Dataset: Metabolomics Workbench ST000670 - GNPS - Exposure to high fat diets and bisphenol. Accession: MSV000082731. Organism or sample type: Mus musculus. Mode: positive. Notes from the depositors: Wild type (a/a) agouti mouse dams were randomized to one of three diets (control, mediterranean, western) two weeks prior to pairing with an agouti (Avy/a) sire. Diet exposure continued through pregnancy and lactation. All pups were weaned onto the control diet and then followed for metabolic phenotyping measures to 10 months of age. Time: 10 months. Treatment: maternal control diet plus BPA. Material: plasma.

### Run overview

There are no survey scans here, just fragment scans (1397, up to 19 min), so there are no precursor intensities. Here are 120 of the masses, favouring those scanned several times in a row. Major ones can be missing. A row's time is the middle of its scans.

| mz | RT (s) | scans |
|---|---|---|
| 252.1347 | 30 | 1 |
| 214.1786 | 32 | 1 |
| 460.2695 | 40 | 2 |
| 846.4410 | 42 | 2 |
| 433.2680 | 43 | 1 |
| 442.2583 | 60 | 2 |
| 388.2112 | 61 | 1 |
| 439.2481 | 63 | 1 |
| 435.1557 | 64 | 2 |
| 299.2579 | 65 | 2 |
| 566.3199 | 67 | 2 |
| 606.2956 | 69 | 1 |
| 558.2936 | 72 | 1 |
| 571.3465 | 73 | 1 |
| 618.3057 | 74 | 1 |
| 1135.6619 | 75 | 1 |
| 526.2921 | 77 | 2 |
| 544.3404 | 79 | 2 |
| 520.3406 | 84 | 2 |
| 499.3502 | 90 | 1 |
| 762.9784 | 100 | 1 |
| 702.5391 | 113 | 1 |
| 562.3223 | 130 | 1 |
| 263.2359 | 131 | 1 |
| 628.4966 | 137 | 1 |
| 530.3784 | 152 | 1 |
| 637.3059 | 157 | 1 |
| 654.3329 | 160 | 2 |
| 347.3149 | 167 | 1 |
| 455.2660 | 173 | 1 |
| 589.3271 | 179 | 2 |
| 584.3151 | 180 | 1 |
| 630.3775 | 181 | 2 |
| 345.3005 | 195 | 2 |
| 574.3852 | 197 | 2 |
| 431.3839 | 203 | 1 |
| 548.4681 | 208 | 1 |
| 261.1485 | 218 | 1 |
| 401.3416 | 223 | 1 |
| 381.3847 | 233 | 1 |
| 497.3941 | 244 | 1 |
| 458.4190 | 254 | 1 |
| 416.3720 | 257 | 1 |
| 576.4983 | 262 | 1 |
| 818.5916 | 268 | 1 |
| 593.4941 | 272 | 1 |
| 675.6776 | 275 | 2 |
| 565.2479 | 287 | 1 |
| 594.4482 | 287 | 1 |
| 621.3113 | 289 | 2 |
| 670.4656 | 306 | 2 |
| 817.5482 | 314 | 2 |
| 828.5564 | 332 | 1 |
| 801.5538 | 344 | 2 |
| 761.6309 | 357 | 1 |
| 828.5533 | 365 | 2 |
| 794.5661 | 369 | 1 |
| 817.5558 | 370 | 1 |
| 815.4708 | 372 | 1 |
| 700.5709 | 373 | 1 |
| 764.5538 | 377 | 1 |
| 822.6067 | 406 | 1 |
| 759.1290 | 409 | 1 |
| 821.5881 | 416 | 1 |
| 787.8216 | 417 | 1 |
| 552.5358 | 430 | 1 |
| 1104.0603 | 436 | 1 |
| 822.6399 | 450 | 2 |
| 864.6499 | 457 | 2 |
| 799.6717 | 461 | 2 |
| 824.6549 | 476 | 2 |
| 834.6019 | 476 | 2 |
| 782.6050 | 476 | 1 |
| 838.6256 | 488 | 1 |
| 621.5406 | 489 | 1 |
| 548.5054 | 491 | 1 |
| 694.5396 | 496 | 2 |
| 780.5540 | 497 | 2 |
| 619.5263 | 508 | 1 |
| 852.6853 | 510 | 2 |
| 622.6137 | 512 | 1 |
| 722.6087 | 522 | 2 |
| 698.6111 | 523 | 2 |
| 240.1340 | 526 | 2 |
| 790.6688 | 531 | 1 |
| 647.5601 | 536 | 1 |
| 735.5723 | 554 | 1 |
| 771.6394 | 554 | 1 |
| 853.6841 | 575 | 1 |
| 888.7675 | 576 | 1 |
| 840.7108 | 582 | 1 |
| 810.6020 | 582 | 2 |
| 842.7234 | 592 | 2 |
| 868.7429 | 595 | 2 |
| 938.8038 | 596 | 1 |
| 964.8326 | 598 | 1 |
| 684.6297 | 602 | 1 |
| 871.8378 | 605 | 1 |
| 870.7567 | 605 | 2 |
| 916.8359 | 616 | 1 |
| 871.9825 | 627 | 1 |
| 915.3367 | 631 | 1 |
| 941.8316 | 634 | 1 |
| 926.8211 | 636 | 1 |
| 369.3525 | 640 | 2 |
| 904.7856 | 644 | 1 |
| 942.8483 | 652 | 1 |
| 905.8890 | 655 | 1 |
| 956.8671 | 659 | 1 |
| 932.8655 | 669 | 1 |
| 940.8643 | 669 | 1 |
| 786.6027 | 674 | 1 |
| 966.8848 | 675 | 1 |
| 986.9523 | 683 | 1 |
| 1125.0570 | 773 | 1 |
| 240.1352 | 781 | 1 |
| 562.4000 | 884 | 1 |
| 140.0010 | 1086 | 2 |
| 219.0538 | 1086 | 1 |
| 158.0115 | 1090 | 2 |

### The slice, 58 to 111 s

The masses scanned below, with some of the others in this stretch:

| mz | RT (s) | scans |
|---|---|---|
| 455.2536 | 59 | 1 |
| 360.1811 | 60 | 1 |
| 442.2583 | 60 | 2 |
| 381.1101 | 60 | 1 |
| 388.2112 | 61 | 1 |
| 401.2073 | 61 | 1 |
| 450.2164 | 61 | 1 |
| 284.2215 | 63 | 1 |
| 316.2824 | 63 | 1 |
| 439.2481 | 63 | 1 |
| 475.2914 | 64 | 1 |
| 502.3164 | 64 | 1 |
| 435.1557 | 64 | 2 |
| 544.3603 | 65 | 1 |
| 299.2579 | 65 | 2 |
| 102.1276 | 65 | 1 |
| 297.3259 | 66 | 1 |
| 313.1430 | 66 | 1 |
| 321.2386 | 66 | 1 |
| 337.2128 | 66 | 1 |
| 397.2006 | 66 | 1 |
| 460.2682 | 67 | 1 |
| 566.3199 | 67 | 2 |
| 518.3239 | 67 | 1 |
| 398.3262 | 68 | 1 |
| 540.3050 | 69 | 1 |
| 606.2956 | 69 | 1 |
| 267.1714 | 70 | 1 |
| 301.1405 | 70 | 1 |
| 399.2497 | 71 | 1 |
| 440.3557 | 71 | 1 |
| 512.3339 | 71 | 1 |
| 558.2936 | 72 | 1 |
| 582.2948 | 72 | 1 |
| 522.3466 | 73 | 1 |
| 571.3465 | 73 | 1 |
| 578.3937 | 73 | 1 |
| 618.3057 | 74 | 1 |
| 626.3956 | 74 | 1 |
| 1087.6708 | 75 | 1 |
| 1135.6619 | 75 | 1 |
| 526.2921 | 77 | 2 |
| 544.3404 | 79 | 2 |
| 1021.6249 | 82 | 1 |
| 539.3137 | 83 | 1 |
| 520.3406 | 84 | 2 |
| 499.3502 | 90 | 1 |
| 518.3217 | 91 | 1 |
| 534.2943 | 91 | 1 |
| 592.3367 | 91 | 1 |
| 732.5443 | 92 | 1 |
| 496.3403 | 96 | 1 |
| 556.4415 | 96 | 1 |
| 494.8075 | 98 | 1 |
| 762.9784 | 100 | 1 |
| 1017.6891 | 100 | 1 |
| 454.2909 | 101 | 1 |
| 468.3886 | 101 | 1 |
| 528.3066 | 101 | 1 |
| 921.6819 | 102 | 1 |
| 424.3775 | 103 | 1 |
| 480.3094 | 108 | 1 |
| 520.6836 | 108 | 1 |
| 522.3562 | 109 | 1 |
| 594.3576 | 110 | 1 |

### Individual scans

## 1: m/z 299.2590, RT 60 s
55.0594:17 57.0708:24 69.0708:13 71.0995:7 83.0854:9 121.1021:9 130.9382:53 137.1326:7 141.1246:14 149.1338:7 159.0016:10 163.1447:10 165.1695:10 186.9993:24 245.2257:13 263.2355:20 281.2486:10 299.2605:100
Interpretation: Ion formula C18H35O3+; adduct and structure open.

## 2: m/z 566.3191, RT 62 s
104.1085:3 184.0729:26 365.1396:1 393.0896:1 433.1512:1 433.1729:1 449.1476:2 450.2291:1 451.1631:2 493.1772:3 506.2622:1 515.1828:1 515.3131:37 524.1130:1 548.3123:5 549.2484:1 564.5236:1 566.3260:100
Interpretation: A weak lead: LPC 20:4, C28H50NO7P, [M+Na]+. A better scan would help confirm this.
Peaks:
  548.3123: C28H48NNaO6P+ (loss of H2O)
  566.3260: C28H50NNaO7P+ precursor

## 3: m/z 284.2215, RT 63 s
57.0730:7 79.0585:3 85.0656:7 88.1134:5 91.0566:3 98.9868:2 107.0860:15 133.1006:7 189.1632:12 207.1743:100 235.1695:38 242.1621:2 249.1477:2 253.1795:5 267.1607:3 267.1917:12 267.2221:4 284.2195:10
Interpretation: [M+NH4]+ of C16H26O3; best candidate, uncertain: Juvabione, COC(=O)C1=CCC(C(C)CC(=O)CC(C)C)CC1.
Structure candidates for C16H26O3 [M+NH4]+, most likely first:
  0.50 Juvabione, COC(=O)C1=CCC(C(C)CC(=O)CC(C)C)CC1
  0.50 none of these
Peaks:
  85.0656: C5H9O+
  107.0860: C8H11+
  133.1006: C10H13+
  189.1632: C14H21+
  207.1743: C14H23O+ (loss of C2H7NO2)
  235.1695: C15H23O2+
  253.1795: C15H25O3+ (loss of CH5N)
  284.2195: C16H30NO3+ precursor

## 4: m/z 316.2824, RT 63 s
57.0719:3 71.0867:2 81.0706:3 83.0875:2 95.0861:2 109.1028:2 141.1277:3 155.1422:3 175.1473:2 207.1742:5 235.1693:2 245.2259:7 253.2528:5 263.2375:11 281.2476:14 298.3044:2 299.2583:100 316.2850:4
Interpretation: Ion C18H38NO3+, likely [M+NH4]+ of C18H34O3; structure open.
Structure candidates for C18H34O3 [M+NH4]+, most likely first:
  0.23 FA 18:1+1O, CCCCCCCCC1OC1CCCCCCCC(=O)O
  0.13 10-Oxooctadecanoic acid, CCCCCCCCC(=O)CCCCCCCCC(=O)O
  0.03 8-oxo-octadecanoic acid, CCCCCCCCCCC(=O)CCCCCCC(=O)O
  0.61 none of these
Peaks:
  245.2259: C18H29+
  253.2528: C17H33O+ (loss of CH5NO2)
  263.2375: C18H31O+ (loss of 2 H2O + NH3)
  281.2476: C18H33O2+ (loss of H2O + NH3)
  299.2583: C18H35O3+ (loss of NH3)
  316.2850: C18H38NO3+ precursor

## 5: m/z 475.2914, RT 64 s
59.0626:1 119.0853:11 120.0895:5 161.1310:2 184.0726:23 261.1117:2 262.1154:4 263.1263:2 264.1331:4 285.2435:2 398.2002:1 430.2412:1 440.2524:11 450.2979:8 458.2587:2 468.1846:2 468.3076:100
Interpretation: Neutral losses: H2O + NH3 to 440.2524. Small ions: 119.0853 C9H11+.

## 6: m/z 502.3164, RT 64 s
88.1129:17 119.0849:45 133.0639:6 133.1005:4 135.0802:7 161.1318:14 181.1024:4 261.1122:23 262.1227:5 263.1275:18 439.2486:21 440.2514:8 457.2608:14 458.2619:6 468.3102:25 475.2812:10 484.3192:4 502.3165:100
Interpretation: Ranked ion formulas (unconfirmed): C29H44NO6+, score 0.56. Assuming C29H44NO6+: fragment formulas: 457.2608 C27H37O6+, 439.2486 C27H35O5+, 263.1275 C15H19O4+, 262.1227 C18H16NO+, 261.1122 C15H17O4+, 181.1024 C14H13+, 161.1318 C12H17+, 135.0802 C9H11O+, 133.1005 C10H13+, 133.0639 C9H9O+, 119.0849 C9H11+.

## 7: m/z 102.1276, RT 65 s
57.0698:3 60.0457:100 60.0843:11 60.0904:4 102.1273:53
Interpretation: Tentative composition C6H16N+. Some main peaks are unassigned, so the spectrum may be mixed.

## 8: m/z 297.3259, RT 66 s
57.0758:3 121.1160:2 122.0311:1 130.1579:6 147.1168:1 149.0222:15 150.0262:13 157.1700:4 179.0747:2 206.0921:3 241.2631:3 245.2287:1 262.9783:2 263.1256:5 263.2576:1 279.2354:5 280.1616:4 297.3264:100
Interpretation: Neutral losses: C4H8 to 241.2631. Small ions: 157.1700 C9H21N2+.

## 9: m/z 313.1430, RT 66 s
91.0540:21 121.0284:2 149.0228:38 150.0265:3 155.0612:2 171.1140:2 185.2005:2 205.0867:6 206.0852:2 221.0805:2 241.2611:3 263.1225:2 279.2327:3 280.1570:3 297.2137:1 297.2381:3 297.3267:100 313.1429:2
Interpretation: Ion formula C19H21O4+; adduct and structure open. Some main peaks are unassigned, so the spectrum may be mixed.

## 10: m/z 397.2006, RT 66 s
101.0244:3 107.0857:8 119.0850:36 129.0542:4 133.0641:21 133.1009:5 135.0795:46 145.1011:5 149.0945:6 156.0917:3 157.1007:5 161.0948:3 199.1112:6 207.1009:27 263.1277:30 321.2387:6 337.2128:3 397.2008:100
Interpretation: Tentative composition C24H29O5+.
Structure candidates for C24H30O6 [M+H-H2O]+, most likely first:
  0.10 Dimethyldibenzylidene sorbitol, Cc1ccc(C2OC3COC(c4ccc(C)c(C)c4)OC3C(C(O)CO)O2)cc1C
  0.03 Cc1cc(C)cc(C2OC3COC(c4cc(C)cc(C)c4)OC3C(C(O)CO)O2)c1
  0.87 none of these
Peaks:
  101.0244: C4H5O3+
  107.0857: C8H11+
  119.0850: C9H11+
  129.0542: C6H9O3+
  133.0641: C9H9O+
  133.1009: C10H13+
  135.0795: C9H11O+
  145.1011: C11H13+
  157.1007: C12H13+
  199.1112: C14H15O+
  207.1009: C12H15O3+
  263.1277: C15H19O4+
  397.2008: C24H29O5+ precursor

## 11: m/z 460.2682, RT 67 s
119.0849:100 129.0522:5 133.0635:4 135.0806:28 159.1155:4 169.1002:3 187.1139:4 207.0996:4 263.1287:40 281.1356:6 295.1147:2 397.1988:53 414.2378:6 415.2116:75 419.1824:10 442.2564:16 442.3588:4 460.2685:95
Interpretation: Neutral losses: H2O to 442.2564, C2H7N to 415.2116. Ranked ion formulas (unconfirmed): C24H39NNaO6+, score 0.24.

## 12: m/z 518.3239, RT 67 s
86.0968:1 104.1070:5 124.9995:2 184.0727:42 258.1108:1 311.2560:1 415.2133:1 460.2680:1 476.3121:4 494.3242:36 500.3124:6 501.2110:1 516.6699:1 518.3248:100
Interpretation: Level 3: LPC 18:3 | C26H48NO7P | [M+H]+. Double-bond position and branching are not determined.
Peaks:
  104.1070: C5H14NO+
  124.9995: C2H6O4P+
  184.0727: C5H15NO4P+
  476.3121: C24H47NO6P+ (loss of C2H2O)
  500.3124: C26H47NO6P+ (loss of H2O)
  518.3248: C26H49NO7P+ precursor

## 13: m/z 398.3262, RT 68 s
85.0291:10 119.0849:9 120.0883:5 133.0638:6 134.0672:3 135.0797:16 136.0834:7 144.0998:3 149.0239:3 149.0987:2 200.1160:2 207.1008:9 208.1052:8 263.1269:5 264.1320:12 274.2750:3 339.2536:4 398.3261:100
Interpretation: Tentative composition C23H44NO4+.

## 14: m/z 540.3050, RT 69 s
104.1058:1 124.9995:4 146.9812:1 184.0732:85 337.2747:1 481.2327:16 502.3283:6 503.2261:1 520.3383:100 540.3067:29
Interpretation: Elutes with scan 12, and the two masses fit one molecule, C26H48NO7P, as [M+H]+ there and [M+Na]+ here. That would make the ion C26H48NNaO7P+.
Peaks:
  481.2327: C23H39NaO7P+ (loss of C3H9N)
  540.3067: C26H48NNaO7P+ precursor

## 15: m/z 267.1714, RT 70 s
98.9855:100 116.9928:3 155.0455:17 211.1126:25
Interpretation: Tentative composition C12H28O4P+. A better scan would help confirm this.

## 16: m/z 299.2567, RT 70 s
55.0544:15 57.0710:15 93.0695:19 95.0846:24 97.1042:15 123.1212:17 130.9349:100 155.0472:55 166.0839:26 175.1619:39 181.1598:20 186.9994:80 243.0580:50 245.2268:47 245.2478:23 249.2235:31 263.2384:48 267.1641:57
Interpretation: Comes out with scan 4, and together they fit one molecule, C18H34O3, as [M+NH4]+ there and [M+H]+ here. The ion is then C18H35O3+.

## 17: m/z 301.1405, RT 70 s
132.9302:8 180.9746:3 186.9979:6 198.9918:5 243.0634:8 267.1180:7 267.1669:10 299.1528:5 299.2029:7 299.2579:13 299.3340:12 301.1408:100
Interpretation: Tentative composition C16H22NaO4+. A better scan would help confirm this.

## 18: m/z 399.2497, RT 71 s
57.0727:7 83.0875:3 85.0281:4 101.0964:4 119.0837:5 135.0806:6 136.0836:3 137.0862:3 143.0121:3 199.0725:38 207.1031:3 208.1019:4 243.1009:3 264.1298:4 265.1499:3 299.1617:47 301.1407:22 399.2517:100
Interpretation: Tentative: Tri(butoxyethyl)phosphate (C18H39O7P, [M+H]+), CCCCOCCOP(=O)(OCCOCCCC)OCCOCCCC, or a close isomer. The isomer CCCCOC(C)OP(=O)(OC(C)OCCCC)OC(C)OCCCC fits about as well.
Peaks:
  101.0964: C6H13O+
  199.0725: C6H16O5P+
  243.1009: C8H20O6P+
  299.1617: C12H28O6P+
  399.2517: C18H40O7P+ precursor

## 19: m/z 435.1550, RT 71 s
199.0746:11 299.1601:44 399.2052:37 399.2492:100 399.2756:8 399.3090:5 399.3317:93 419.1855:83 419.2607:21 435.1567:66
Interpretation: Tentative composition C22H28O7P+. May be an in-source fragment. Some main peaks are unassigned, so the spectrum may be mixed.

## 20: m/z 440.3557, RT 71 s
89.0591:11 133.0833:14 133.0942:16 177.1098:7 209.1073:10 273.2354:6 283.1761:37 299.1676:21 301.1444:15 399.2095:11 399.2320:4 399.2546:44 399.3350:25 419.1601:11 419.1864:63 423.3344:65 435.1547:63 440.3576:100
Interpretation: Tentative composition C22H50NO7+. A better scan would help confirm this.

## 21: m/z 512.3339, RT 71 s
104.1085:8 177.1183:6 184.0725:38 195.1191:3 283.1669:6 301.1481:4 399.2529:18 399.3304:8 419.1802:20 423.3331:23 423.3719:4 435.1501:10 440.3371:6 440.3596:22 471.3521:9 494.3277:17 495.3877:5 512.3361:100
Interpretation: Tentative composition C24H51NO8P+.

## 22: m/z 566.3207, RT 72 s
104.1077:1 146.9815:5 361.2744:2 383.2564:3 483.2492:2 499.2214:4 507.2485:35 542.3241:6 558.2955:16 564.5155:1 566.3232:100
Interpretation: Ion C28H50NNaO7P+, likely [M+Na]+ of C28H50NO7P; structure open.
Peaks:
  104.1077: C5H14NO+
  146.9815: C2H5NaO4P+
  361.2744: C23H37O3+
  507.2485: C25H41NaO7P+ (loss of C3H9N)
  566.3232: C28H50NNaO7P+ precursor

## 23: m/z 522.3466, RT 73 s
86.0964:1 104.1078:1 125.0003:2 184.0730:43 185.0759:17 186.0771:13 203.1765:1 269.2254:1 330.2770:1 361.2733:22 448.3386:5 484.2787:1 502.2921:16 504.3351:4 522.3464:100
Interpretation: Tentative composition C26H51NO7P+. The selected precursor is its M+2 isotope peak.

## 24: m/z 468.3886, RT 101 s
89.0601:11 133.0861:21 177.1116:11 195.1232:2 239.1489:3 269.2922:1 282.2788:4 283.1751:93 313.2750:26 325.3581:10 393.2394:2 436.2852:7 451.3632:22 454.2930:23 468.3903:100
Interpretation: Ion C24H54NO7+, likely [M+NH4]+ of C24H50O7; structure open. Likely class: Organooxygen compounds.
Structure candidates for C24H50O7 [M+NH4]+, most likely first:
  0.45 Hexaethylene glycol monododecyl ether, CCCCCCCCCCCCOCCOCCOCCOCCOCCOCCO
  0.04 CCCCCCCCCCC(C)OCCOCCOCCOCCOCCOCCO (in silico)
  0.03 CCCCCCCC(CCCC)OCCOCCOCCOCCOCCOCCO
  0.48 none of these
Peaks:
  283.1751: C12H27O7+
  451.3632: C24H51O7+ (loss of NH3)
  468.3903: C24H54NO7+ precursor

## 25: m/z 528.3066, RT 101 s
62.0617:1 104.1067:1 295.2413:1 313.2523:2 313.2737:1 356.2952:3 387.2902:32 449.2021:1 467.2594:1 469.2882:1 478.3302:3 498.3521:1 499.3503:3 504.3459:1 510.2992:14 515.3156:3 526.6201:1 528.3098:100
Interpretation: lysophosphatidylethanolamine; LPE 22:5; C27H46NO7P; [M+H]+.
Peaks:
  313.2523: C22H33O+
  356.2952: C24H38NO+
  387.2902: C25H39O3+
  510.2992: C27H45NO6P+ (loss of H2O)
  528.3098: C27H47NO7P+ precursor

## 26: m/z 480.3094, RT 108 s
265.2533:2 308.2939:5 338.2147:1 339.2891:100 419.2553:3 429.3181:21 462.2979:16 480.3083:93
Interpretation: Lipid: LPE 18:1 (C23H46NO7P, [M+H]+).
Peaks:
  308.2939: C20H38NO+
  339.2891: C21H39O3+
  462.2979: C23H45NO6P+ (loss of H2O)
  480.3083: C23H47NO7P+ precursor

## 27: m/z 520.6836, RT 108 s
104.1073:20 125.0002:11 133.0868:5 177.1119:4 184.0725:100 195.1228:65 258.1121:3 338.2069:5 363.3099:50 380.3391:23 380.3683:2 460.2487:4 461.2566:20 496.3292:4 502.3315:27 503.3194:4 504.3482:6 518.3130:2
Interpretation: Small ions: 133.0868 C6H13O3+, 104.1073 C5H14NO+. Possible markers: 104.1073 (choline).

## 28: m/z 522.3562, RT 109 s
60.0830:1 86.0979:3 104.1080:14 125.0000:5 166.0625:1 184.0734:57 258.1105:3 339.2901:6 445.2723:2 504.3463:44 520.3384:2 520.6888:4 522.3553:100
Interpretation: LPC 18:1, C26H52NO7P, [M+H]+; lysophosphatidylcholine by its class-specific fragments.
Peaks:
  104.1080: C5H14NO+
  125.0000: C2H6O4P+
  184.0734: C5H15NO4P+
  258.1105: C8H21NO6P+
  339.2901: C21H39O3+
  445.2723: C23H42O6P+
  504.3463: C26H51NO6P+ (loss of H2O)
  522.3553: C26H53NO7P+ precursor

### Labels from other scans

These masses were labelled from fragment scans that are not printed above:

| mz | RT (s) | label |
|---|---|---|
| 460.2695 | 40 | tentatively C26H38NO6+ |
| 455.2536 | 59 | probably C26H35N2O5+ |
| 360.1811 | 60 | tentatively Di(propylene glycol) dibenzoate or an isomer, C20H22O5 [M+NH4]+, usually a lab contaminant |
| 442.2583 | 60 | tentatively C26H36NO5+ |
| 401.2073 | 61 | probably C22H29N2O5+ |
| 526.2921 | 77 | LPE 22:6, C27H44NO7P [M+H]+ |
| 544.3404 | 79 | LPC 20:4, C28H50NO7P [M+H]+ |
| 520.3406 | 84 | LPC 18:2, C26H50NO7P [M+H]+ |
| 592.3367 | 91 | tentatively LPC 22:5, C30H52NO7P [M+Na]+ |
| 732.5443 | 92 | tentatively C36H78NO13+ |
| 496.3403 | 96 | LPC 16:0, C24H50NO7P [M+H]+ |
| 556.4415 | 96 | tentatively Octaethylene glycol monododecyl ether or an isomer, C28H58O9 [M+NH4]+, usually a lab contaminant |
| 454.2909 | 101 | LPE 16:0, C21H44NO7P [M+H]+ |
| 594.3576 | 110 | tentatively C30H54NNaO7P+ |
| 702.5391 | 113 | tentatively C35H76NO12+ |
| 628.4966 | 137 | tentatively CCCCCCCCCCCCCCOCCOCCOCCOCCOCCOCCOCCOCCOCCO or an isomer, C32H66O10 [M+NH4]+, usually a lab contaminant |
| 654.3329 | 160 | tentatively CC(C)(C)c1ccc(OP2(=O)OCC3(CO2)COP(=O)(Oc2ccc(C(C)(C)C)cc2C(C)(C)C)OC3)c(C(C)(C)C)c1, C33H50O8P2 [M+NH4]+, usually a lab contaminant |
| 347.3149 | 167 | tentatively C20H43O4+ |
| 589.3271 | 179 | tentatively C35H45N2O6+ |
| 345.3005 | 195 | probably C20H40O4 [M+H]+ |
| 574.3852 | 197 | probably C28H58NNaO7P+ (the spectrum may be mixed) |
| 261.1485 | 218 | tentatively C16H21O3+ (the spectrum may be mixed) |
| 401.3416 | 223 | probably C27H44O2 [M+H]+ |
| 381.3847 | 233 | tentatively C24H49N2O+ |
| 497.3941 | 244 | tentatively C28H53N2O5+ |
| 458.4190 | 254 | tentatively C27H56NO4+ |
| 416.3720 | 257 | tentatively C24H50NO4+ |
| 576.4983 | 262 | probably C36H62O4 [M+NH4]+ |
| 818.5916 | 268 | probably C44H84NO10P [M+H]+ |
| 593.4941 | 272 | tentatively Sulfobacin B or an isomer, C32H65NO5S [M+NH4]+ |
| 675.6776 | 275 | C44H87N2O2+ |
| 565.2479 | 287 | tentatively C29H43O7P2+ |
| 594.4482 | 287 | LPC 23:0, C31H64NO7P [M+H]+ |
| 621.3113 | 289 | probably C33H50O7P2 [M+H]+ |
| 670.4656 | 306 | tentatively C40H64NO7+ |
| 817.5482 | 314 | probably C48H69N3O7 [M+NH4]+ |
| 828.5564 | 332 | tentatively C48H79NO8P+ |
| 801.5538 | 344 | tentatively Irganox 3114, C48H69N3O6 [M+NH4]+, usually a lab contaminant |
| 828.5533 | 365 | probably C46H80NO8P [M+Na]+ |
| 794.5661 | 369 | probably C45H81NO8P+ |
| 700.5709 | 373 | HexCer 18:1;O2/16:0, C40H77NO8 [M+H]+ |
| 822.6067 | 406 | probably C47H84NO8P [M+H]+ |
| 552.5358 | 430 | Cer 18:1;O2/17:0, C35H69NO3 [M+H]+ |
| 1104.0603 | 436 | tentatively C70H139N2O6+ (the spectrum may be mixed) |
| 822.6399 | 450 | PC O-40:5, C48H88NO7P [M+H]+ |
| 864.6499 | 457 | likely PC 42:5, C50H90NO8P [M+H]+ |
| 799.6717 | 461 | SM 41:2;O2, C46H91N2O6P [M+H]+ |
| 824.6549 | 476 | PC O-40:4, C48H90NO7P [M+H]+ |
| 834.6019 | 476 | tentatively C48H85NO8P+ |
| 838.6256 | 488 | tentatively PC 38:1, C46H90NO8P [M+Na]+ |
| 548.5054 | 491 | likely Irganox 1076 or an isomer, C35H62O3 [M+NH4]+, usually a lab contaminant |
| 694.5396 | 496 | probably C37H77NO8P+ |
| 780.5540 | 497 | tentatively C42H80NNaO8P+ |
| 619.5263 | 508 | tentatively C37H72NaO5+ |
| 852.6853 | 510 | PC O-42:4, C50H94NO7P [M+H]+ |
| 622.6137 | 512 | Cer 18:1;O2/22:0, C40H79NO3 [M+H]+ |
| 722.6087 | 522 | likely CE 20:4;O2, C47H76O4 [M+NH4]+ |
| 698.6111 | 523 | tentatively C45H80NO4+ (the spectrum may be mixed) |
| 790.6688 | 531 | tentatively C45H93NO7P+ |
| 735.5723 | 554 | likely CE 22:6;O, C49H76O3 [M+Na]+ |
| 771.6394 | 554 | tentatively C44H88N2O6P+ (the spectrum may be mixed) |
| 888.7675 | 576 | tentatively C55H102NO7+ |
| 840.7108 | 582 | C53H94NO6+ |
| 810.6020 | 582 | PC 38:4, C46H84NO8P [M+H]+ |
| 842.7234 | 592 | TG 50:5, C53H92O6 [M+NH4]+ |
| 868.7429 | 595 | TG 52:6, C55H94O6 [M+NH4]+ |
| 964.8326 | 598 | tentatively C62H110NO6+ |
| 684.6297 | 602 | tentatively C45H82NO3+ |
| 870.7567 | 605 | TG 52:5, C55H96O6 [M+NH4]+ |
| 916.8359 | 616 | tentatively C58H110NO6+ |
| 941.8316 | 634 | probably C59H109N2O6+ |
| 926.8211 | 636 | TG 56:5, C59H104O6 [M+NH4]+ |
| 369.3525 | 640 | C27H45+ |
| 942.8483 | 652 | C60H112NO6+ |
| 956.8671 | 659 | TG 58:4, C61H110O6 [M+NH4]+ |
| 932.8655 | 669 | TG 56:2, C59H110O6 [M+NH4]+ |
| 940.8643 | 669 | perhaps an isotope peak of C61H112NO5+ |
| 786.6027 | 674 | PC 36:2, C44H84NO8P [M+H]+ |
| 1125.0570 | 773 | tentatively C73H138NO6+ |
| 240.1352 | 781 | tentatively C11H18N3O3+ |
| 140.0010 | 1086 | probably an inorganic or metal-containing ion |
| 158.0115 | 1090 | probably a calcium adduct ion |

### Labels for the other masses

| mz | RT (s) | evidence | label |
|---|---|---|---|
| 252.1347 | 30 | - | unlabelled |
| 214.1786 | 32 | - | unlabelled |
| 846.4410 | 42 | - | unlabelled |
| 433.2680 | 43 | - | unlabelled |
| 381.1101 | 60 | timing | probably [M+K]+ of the molecule that gives 360.1811 (tentatively Di(propylene glycol) dibenzoate or an isomer), usually a lab contaminant |
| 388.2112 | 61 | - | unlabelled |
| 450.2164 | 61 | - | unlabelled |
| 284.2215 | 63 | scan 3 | tentatively Juvabione, C16H26O3 [M+NH4]+ |
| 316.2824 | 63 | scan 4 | probably C18H34O3 [M+NH4]+ |
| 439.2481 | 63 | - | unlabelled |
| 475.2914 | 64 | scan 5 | unlabelled |
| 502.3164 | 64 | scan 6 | unlabelled |
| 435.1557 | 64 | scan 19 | tentatively C22H28O7P+ (the spectrum may be mixed) |
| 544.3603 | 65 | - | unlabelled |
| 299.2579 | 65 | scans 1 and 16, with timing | probably [M+H]+ of the molecule that gives 316.2824 (C18H34O3) |
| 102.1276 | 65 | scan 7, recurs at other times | tentatively C6H16N+ (the spectrum may be mixed) (perhaps background, or a peak's tail) |
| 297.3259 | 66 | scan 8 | unlabelled |
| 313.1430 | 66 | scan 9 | probably C19H21O4+ (the spectrum may be mixed) |
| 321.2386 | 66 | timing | probably [M+Na]+ of the molecule that gives 316.2824 (C18H34O3) |
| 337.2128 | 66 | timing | probably [M+K]+ of the molecule that gives 316.2824 (C18H34O3) |
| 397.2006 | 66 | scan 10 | tentatively C24H29O5+ |
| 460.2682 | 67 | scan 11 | unlabelled |
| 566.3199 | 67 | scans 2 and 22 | tentatively LPC 20:4, C28H50NO7P [M+Na]+ |
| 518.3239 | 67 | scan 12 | LPC 18:3, C26H48NO7P [M+H]+ |
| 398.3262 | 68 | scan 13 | tentatively C23H44NO4+ |
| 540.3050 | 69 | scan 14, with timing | probably [M+Na]+ of the molecule that gives 518.3239 (LPC 18:3) |
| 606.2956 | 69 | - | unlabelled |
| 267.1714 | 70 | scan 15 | tentatively C12H28O4P+ |
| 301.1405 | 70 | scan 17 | tentatively C16H22NaO4+ |
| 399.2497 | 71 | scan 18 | tentatively Tri(butoxyethyl)phosphate or an isomer, C18H39O7P [M+H]+, usually a lab contaminant |
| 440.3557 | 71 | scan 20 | tentatively C22H50NO7+ |
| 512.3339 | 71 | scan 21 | tentatively C24H51NO8P+ |
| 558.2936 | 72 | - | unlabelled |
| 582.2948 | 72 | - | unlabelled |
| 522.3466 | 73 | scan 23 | perhaps an isotope peak of C26H51NO7P+ |
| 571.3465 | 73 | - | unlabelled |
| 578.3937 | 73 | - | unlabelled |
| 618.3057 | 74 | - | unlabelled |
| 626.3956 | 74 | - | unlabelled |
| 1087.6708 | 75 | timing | probably [2M+H]+ of the molecule that gives 544.3404 (LPC 20:4) |
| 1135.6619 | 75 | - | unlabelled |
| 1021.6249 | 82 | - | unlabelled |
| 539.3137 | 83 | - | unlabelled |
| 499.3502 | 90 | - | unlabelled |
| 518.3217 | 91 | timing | probably [M+Na]+ of the molecule that gives 496.3403 (LPC 16:0) |
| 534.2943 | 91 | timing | probably [M+K]+ of the molecule that gives 496.3403 (LPC 16:0) |
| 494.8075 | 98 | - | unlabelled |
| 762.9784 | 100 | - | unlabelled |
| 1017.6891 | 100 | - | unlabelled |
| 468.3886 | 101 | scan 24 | probably C24H50O7 [M+NH4]+ |
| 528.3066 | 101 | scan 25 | LPE 22:5, C27H46NO7P [M+H]+ |
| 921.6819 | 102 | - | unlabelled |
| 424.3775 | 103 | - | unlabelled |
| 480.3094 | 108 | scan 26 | LPE 18:1, C23H46NO7P [M+H]+ |
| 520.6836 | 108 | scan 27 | unlabelled |
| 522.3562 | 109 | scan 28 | LPC 18:1, C26H52NO7P [M+H]+ |
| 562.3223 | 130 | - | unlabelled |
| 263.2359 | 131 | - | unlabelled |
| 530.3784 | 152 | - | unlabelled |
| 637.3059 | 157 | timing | probably [M+H]+ of the molecule that gives 654.3329 (C33H50O8P2), usually a lab contaminant |
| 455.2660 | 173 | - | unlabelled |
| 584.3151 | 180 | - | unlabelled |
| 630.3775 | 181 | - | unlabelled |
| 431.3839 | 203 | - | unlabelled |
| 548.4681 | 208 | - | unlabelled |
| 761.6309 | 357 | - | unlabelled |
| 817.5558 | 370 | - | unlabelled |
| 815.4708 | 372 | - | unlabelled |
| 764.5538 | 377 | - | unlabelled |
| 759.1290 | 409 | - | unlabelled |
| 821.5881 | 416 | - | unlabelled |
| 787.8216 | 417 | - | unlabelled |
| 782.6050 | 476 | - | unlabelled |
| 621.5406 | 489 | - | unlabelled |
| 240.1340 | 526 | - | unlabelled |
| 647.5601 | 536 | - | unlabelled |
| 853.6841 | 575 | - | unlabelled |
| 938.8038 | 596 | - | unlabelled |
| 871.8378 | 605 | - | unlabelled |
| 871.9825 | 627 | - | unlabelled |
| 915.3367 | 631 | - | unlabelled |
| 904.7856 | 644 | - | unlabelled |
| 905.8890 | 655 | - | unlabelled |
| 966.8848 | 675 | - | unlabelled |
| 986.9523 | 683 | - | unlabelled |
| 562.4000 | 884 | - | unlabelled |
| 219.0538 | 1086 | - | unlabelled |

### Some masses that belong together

- At 60 s, 2 masses probably come from one molecule, tentatively Di(propylene glycol) dibenzoate or an isomer (C20H22O5), usually a lab contaminant: 360.1811 [M+NH4]+ and 381.1101 [M+K]+.
- At 63 s, 4 masses probably come from one molecule, C18H34O3: 316.2824 [M+NH4]+, 299.2579 [M+H]+, 321.2386 [M+Na]+ and 337.2128 [M+K]+.
- At 67 s, 2 masses probably come from one molecule, LPC 18:3 (C26H48NO7P): 518.3239 [M+H]+ and 540.3050 [M+Na]+.
- At 79 s, 2 masses probably come from one molecule, LPC 20:4 (C28H50NO7P): 544.3404 [M+H]+ and 1087.6708 [2M+H]+.
- At 96 s, 3 masses probably come from one molecule, LPC 16:0 (C24H50NO7P): 496.3403 [M+H]+, 518.3217 [M+Na]+ and 534.2943 [M+K]+.
- At 160 s, 2 masses probably come from one molecule, tentatively CC(C)(C)c1ccc(OP2(=O)OCC3(CO2)COP(=O)(Oc2ccc(C(C)(C)C)cc2C(C)(C)C)OC3)c(C(C)(C)C)c1 (C33H50O8P2), usually a lab contaminant: 654.3329 [M+NH4]+ and 637.3059 [M+H]+.